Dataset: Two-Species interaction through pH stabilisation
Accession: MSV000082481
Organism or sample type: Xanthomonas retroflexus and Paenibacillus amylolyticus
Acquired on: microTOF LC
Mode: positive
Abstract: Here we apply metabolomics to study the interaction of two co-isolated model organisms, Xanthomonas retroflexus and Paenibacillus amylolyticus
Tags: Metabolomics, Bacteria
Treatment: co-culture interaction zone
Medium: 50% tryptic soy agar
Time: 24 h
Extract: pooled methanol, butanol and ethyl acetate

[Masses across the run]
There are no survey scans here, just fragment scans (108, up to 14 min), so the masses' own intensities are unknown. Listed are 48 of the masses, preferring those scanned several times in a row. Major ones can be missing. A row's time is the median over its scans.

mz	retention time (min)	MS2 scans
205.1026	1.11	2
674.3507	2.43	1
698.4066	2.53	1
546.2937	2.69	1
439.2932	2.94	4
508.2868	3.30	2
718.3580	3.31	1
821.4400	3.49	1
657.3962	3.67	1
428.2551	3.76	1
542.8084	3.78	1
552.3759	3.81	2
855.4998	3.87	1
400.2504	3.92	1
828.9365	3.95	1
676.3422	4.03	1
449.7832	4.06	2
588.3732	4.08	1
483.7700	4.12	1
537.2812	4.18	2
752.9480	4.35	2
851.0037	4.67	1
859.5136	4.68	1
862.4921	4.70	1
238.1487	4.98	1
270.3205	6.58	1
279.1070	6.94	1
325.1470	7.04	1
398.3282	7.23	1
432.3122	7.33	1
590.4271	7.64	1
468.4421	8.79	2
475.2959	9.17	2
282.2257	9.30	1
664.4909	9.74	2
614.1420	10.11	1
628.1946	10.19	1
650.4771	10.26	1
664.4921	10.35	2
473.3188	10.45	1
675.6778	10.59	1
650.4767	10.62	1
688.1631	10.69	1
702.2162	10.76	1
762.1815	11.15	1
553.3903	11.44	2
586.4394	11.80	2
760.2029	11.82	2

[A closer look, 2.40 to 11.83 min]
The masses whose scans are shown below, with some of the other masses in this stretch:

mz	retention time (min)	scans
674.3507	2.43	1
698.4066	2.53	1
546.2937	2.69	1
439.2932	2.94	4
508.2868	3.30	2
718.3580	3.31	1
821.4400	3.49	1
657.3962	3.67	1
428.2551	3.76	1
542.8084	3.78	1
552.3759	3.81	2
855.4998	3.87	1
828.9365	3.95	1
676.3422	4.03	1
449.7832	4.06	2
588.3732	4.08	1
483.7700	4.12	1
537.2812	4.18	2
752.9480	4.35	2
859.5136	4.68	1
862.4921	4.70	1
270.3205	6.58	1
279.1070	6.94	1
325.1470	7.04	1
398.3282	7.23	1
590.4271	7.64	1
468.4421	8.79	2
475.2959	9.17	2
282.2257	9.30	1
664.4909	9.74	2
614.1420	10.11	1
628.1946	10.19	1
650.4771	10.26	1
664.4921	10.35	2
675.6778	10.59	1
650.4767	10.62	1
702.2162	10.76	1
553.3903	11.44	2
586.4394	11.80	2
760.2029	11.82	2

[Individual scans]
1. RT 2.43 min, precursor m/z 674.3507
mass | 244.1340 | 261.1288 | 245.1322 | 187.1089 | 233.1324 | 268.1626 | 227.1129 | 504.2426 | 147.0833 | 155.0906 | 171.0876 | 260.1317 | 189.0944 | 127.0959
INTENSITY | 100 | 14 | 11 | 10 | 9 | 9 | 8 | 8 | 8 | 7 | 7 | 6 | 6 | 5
Likely formula C32H47N7O9 ([M+H]+, ion C32H48N7O9+). This scan alone may not settle the call.
Candidates for C32H47N7O9 [M+H]+, with the chance of each: 0.37 CC(N)C(=O)NC(C(=O)N1CCCC1C(=O)NC(Cc1ccc(O)cc1)C(=O)N1CCCC1C(=O)NC(CCC(N)=O)C(=O)O)C(C)C; 0.63 not listed
Peak assignments: 171.0876 C6H11N4O2+; 187.1089 C8H15N2O3+; 261.1288 C19H17O+; 268.1626 C8H22N5O5+

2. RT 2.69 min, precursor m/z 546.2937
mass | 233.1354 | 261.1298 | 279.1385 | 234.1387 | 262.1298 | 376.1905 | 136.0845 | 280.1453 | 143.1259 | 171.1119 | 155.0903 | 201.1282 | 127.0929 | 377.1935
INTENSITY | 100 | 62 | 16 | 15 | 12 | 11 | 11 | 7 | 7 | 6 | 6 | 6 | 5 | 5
[M+H]+ of C27H39N5O7; a weak lead is CC(N)C(=O)NC(C(=O)N1CCCC1C(=O)NC(Cc1ccc(O)cc1)C(=O)N1CCCC1C(=O)O)C(C)C or something close to it. Likely class: Polypeptides. This scan alone may not settle the call.
Peak assignments: 201.1282 C14H17O+; 233.1354 C18H17+; 261.1298 C19H17O+

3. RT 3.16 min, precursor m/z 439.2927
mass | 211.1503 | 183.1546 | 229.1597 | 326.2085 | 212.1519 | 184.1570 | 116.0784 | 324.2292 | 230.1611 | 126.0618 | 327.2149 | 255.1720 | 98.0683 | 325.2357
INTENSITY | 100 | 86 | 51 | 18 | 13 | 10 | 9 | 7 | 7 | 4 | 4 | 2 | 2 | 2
Likely formula C22H38N4O5 ([M+H]+, ion C22H39N4O5+). This scan alone may not settle the call.
Peak assignments: 211.1503 C16H19+; 229.1597 C16H21O+; 324.2292 C17H30N3O3+; 326.2085 C16H28N3O4+

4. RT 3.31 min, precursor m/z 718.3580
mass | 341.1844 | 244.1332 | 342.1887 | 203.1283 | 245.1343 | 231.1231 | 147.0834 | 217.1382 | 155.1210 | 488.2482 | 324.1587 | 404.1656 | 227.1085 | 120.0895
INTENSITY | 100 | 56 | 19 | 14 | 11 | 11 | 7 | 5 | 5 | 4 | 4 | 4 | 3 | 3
Tentative composition C34H52N7O8S+.
Peak assignments: 217.1382 C10H21N2OS+

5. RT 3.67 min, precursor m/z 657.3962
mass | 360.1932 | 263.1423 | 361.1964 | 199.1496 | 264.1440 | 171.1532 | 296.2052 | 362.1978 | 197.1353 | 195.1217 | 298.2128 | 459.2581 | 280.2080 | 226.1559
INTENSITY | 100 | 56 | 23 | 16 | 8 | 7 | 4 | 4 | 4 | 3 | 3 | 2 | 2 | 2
[M+H]+ of C34H52N6O7; probably CC(C)C(N)C(=O)NC(C(=O)NC(C(=O)N1CCCC1C(=O)N1CCCC1C(=O)NC(Cc1ccccc1)C(=O)O)C(C)C)C(C)C or a near isomer. Likely class: Polypeptides.
Peak assignments: 199.1496 C15H19+

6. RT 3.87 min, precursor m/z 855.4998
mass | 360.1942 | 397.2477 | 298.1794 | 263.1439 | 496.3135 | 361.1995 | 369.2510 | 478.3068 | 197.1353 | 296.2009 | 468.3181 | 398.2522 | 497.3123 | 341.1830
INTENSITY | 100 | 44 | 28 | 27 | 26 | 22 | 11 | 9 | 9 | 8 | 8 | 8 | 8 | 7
Likely formula C43H66N8O10 ([M+H]+, ion C43H67N8O10+).
Candidates for C43H66N8O10 [M+H]+, with the chance of each: 0.16 CC(C)C(NC(=O)C(NC(=O)C1CCCN1C(=O)C(N)C(C)O)C(C)C)C(=O)NC(C(=O)N1CCCC1C(=O)N1CCCC1C(=O)NC(Cc1ccccc1)C(=O)O)C(C)C; 0.84 not listed
Peak assignments: 263.1439 C19H19O+

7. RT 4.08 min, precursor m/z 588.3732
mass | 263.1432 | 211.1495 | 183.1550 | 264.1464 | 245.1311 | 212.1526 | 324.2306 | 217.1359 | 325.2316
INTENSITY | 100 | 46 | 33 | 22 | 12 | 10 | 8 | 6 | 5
[M+H]+ of C31H49N5O6; a weak lead is CCC(C)C(NC(=O)C(NC(=O)C1CCCN1C(=O)C(N)Cc1ccccc1)C(C)CC)C(=O)NC(C(=O)O)C(C)C or something close to it. Likely class: Polypeptides.
Candidates for C31H49N5O6 [M+H]+, with the chance of each: 0.12 CCC(C)C(NC(=O)C(NC(=O)C1CCCN1C(=O)C(N)Cc1ccccc1)C(C)CC)C(=O)NC(C(=O)O)C(C)C; 0.88 not listed
Peak assignments: 211.1495 C16H19+; 217.1359 C13H17N2O+

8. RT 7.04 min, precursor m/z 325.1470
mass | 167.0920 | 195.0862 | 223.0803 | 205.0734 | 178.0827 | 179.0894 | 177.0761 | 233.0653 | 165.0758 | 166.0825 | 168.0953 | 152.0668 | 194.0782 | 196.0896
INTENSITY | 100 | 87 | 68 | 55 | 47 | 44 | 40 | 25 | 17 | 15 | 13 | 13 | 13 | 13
Tentative composition C20H21O4+. This scan alone may not settle the call. Some main peaks are unassigned, so the spectrum may be mixed.

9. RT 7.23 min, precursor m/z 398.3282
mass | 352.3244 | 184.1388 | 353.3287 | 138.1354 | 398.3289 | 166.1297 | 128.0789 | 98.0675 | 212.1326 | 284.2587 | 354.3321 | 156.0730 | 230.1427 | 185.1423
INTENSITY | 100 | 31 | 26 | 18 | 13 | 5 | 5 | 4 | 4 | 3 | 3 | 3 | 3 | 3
Tentative composition C23H44NO4+.
Peak assignments: 352.3244 C22H42NO2+ loss of CH2O2; 398.3289 C23H44NO4+ (precursor)

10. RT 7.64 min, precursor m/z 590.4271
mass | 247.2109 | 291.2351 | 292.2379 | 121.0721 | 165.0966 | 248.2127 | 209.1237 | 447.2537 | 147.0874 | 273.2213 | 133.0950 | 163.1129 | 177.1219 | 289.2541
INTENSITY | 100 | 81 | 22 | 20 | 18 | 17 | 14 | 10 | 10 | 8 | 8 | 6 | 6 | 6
Tentative composition C31H60NO9+.

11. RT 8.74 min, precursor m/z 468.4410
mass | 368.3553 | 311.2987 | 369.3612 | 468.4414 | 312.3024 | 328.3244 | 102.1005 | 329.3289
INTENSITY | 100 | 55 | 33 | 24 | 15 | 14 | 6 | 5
[M+H]+ of C29H57NO3; probably CCCCCCCCCCCCCCCCCC(=O)OCCN1C(C)(C)CC(O)CC1(C)C or a near isomer. Likely class: Fatty Acyls.
Peak assignments: 311.2987 C20H39O2+; 328.3244 C20H42NO2+; 368.3553 C23H46NO2+; 468.4414 C29H58NO3+ (precursor)

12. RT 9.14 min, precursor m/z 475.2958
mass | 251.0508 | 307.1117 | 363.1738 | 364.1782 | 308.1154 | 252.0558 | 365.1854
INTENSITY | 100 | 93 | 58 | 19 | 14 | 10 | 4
The ion is C28H44O4P+. Likely class: Organic phosphoric acids and derivatives.
Peak assignments: 307.1117 C16H20O4P+; 363.1738 C20H28O4P+

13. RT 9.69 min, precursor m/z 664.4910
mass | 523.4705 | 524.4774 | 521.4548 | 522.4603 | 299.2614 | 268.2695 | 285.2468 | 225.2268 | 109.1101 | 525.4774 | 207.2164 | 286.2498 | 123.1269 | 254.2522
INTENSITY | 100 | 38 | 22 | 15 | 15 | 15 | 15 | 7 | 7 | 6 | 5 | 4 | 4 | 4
Tentative composition C35H71NO8P+. This scan alone may not settle the call.
Peak assignments: 299.2614 C18H35O3+

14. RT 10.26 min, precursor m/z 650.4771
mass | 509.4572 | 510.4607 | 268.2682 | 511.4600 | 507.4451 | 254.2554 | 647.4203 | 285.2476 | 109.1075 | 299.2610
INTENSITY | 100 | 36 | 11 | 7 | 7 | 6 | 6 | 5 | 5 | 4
Likely formula C34H68NO8P ([M+H]+, ion C34H69NO8P+). Likely class: Glycerophospholipids. This scan alone may not settle the call.
Peak assignments: 268.2682 C17H34NO+; 507.4451 C32H59O4+; 509.4572 C32H61O4+

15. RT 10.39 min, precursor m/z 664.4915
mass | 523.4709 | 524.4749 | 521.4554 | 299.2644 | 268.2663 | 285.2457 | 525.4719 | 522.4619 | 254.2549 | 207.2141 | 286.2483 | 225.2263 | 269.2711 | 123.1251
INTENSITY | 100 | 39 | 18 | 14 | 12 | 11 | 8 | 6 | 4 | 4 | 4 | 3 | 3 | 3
A weak lead: PE 30:0, C35H70NO8P, [M+H]+. This scan alone may not settle the call.
Peak assignments: 268.2663 C17H34NO+; 285.2457 C17H33O3+; 522.4619 C29H65NO4P+; 523.4709 C33H63O4+

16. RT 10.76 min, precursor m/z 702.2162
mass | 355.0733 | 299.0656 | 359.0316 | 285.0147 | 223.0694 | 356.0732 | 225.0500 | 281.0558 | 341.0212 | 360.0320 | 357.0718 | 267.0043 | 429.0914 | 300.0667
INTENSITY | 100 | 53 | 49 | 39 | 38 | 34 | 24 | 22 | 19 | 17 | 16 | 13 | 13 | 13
Reads as siloxane background ion. This scan alone may not settle the call.

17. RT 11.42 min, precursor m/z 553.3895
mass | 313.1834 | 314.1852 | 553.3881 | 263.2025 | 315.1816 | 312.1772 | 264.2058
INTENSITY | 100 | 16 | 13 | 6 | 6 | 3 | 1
Likely formula C30H58O5S ([M+Na]+, ion C30H58NaO5S+).
Candidates for C30H58O5S [M+Na]+, with the chance of each: 0.37 Didodecyl 3,3'-sulphinylbispropionate, CCCCCCCCCCCCOC(=O)CC[S+]([O-])CCC(=O)OCCCCCCCCCCCC; 0.63 not listed

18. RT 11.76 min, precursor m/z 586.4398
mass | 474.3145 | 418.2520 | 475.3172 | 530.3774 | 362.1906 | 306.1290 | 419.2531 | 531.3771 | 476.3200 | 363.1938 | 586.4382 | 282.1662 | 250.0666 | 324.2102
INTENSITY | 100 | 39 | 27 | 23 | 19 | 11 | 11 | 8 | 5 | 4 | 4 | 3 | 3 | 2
Likely formula C36H60NO3P ([M+H]+, ion C36H61NO3P+). Likely class: Benzene and substituted derivatives.
Candidates for C36H60NO3P [M+H]+, with the chance of each: 0.11 CCCCN(CCCC)P(=O)(Oc1ccc(C(C)(C)C)cc1C(C)(C)C)Oc1ccc(C(C)(C)C)cc1C(C)(C)C (in silico); 0.03 CC(C)(C)c1cc(C(C)(C)C)c(OP(N)(=O)Oc2c(C(C)(C)C)cc(C(C)(C)C)cc2C(C)(C)C)c(C(C)(C)C)c1 (in silico); 0.86 not listed
Peak assignments: 362.1906 C20H29NO3P+; 418.2520 C24H37NO3P+; 474.3145 C28H45NO3P+; 530.3774 C32H53NO3P+ loss of C4H8; 586.4382 C36H61NO3P+ (precursor)

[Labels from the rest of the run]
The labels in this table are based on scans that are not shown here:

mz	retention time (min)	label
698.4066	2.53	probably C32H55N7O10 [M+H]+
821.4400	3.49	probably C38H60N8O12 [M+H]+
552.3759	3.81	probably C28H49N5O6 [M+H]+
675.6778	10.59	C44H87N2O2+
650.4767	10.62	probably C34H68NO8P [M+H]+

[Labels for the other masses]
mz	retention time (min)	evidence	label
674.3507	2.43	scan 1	probably C32H47N7O9 [M+H]+
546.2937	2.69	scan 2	tentatively CC(N)C(=O)NC(C(=O)N1CCCC1C(=O)NC(Cc1ccc(O)cc1)C(=O)N1CCCC1C(=O)O)C(C)C or an isomer, C27H39N5O7 [M+H]+
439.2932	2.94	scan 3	probably C22H38N4O5 [M+H]+
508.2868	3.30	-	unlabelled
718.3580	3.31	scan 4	tentatively C34H52N7O8S+
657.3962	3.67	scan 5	likely CC(C)C(N)C(=O)NC(C(=O)NC(C(=O)N1CCCC1C(=O)N1CCCC1C(=O)NC(Cc1ccccc1)C(=O)O)C(C)C)C(C)C or an isomer, C34H52N6O7 [M+H]+
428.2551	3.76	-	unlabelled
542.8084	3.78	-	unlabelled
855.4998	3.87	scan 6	probably C43H66N8O10 [M+H]+
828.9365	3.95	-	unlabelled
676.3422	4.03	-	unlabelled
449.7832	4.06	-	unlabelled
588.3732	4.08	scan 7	tentatively CCC(C)C(NC(=O)C(NC(=O)C1CCCN1C(=O)C(N)Cc1ccccc1)C(C)CC)C(=O)NC(C(=O)O)C(C)C or an isomer, C31H49N5O6 [M+H]+
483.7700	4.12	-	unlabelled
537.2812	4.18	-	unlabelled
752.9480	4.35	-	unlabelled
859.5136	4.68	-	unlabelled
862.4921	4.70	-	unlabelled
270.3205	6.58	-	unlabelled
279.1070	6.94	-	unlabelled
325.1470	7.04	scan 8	tentatively C20H21O4+ (the spectrum may be mixed)
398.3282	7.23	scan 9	tentatively C23H44NO4+
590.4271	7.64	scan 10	tentatively C31H60NO9+
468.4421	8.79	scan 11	likely CCCCCCCCCCCCCCCCCC(=O)OCCN1C(C)(C)CC(O)CC1(C)C or an isomer, C29H57NO3 [M+H]+, usually a lab contaminant
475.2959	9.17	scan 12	C28H44O4P+
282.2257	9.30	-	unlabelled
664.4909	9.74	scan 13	tentatively C35H71NO8P+
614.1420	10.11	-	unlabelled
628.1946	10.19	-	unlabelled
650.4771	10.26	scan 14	probably C34H68NO8P [M+H]+
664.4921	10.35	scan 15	tentatively PE 30:0, C35H70NO8P [M+H]+
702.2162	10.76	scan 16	probably a siloxane background ion
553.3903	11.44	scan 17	probably C30H58O5S [M+Na]+
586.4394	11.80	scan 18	probably C36H60NO3P [M+H]+
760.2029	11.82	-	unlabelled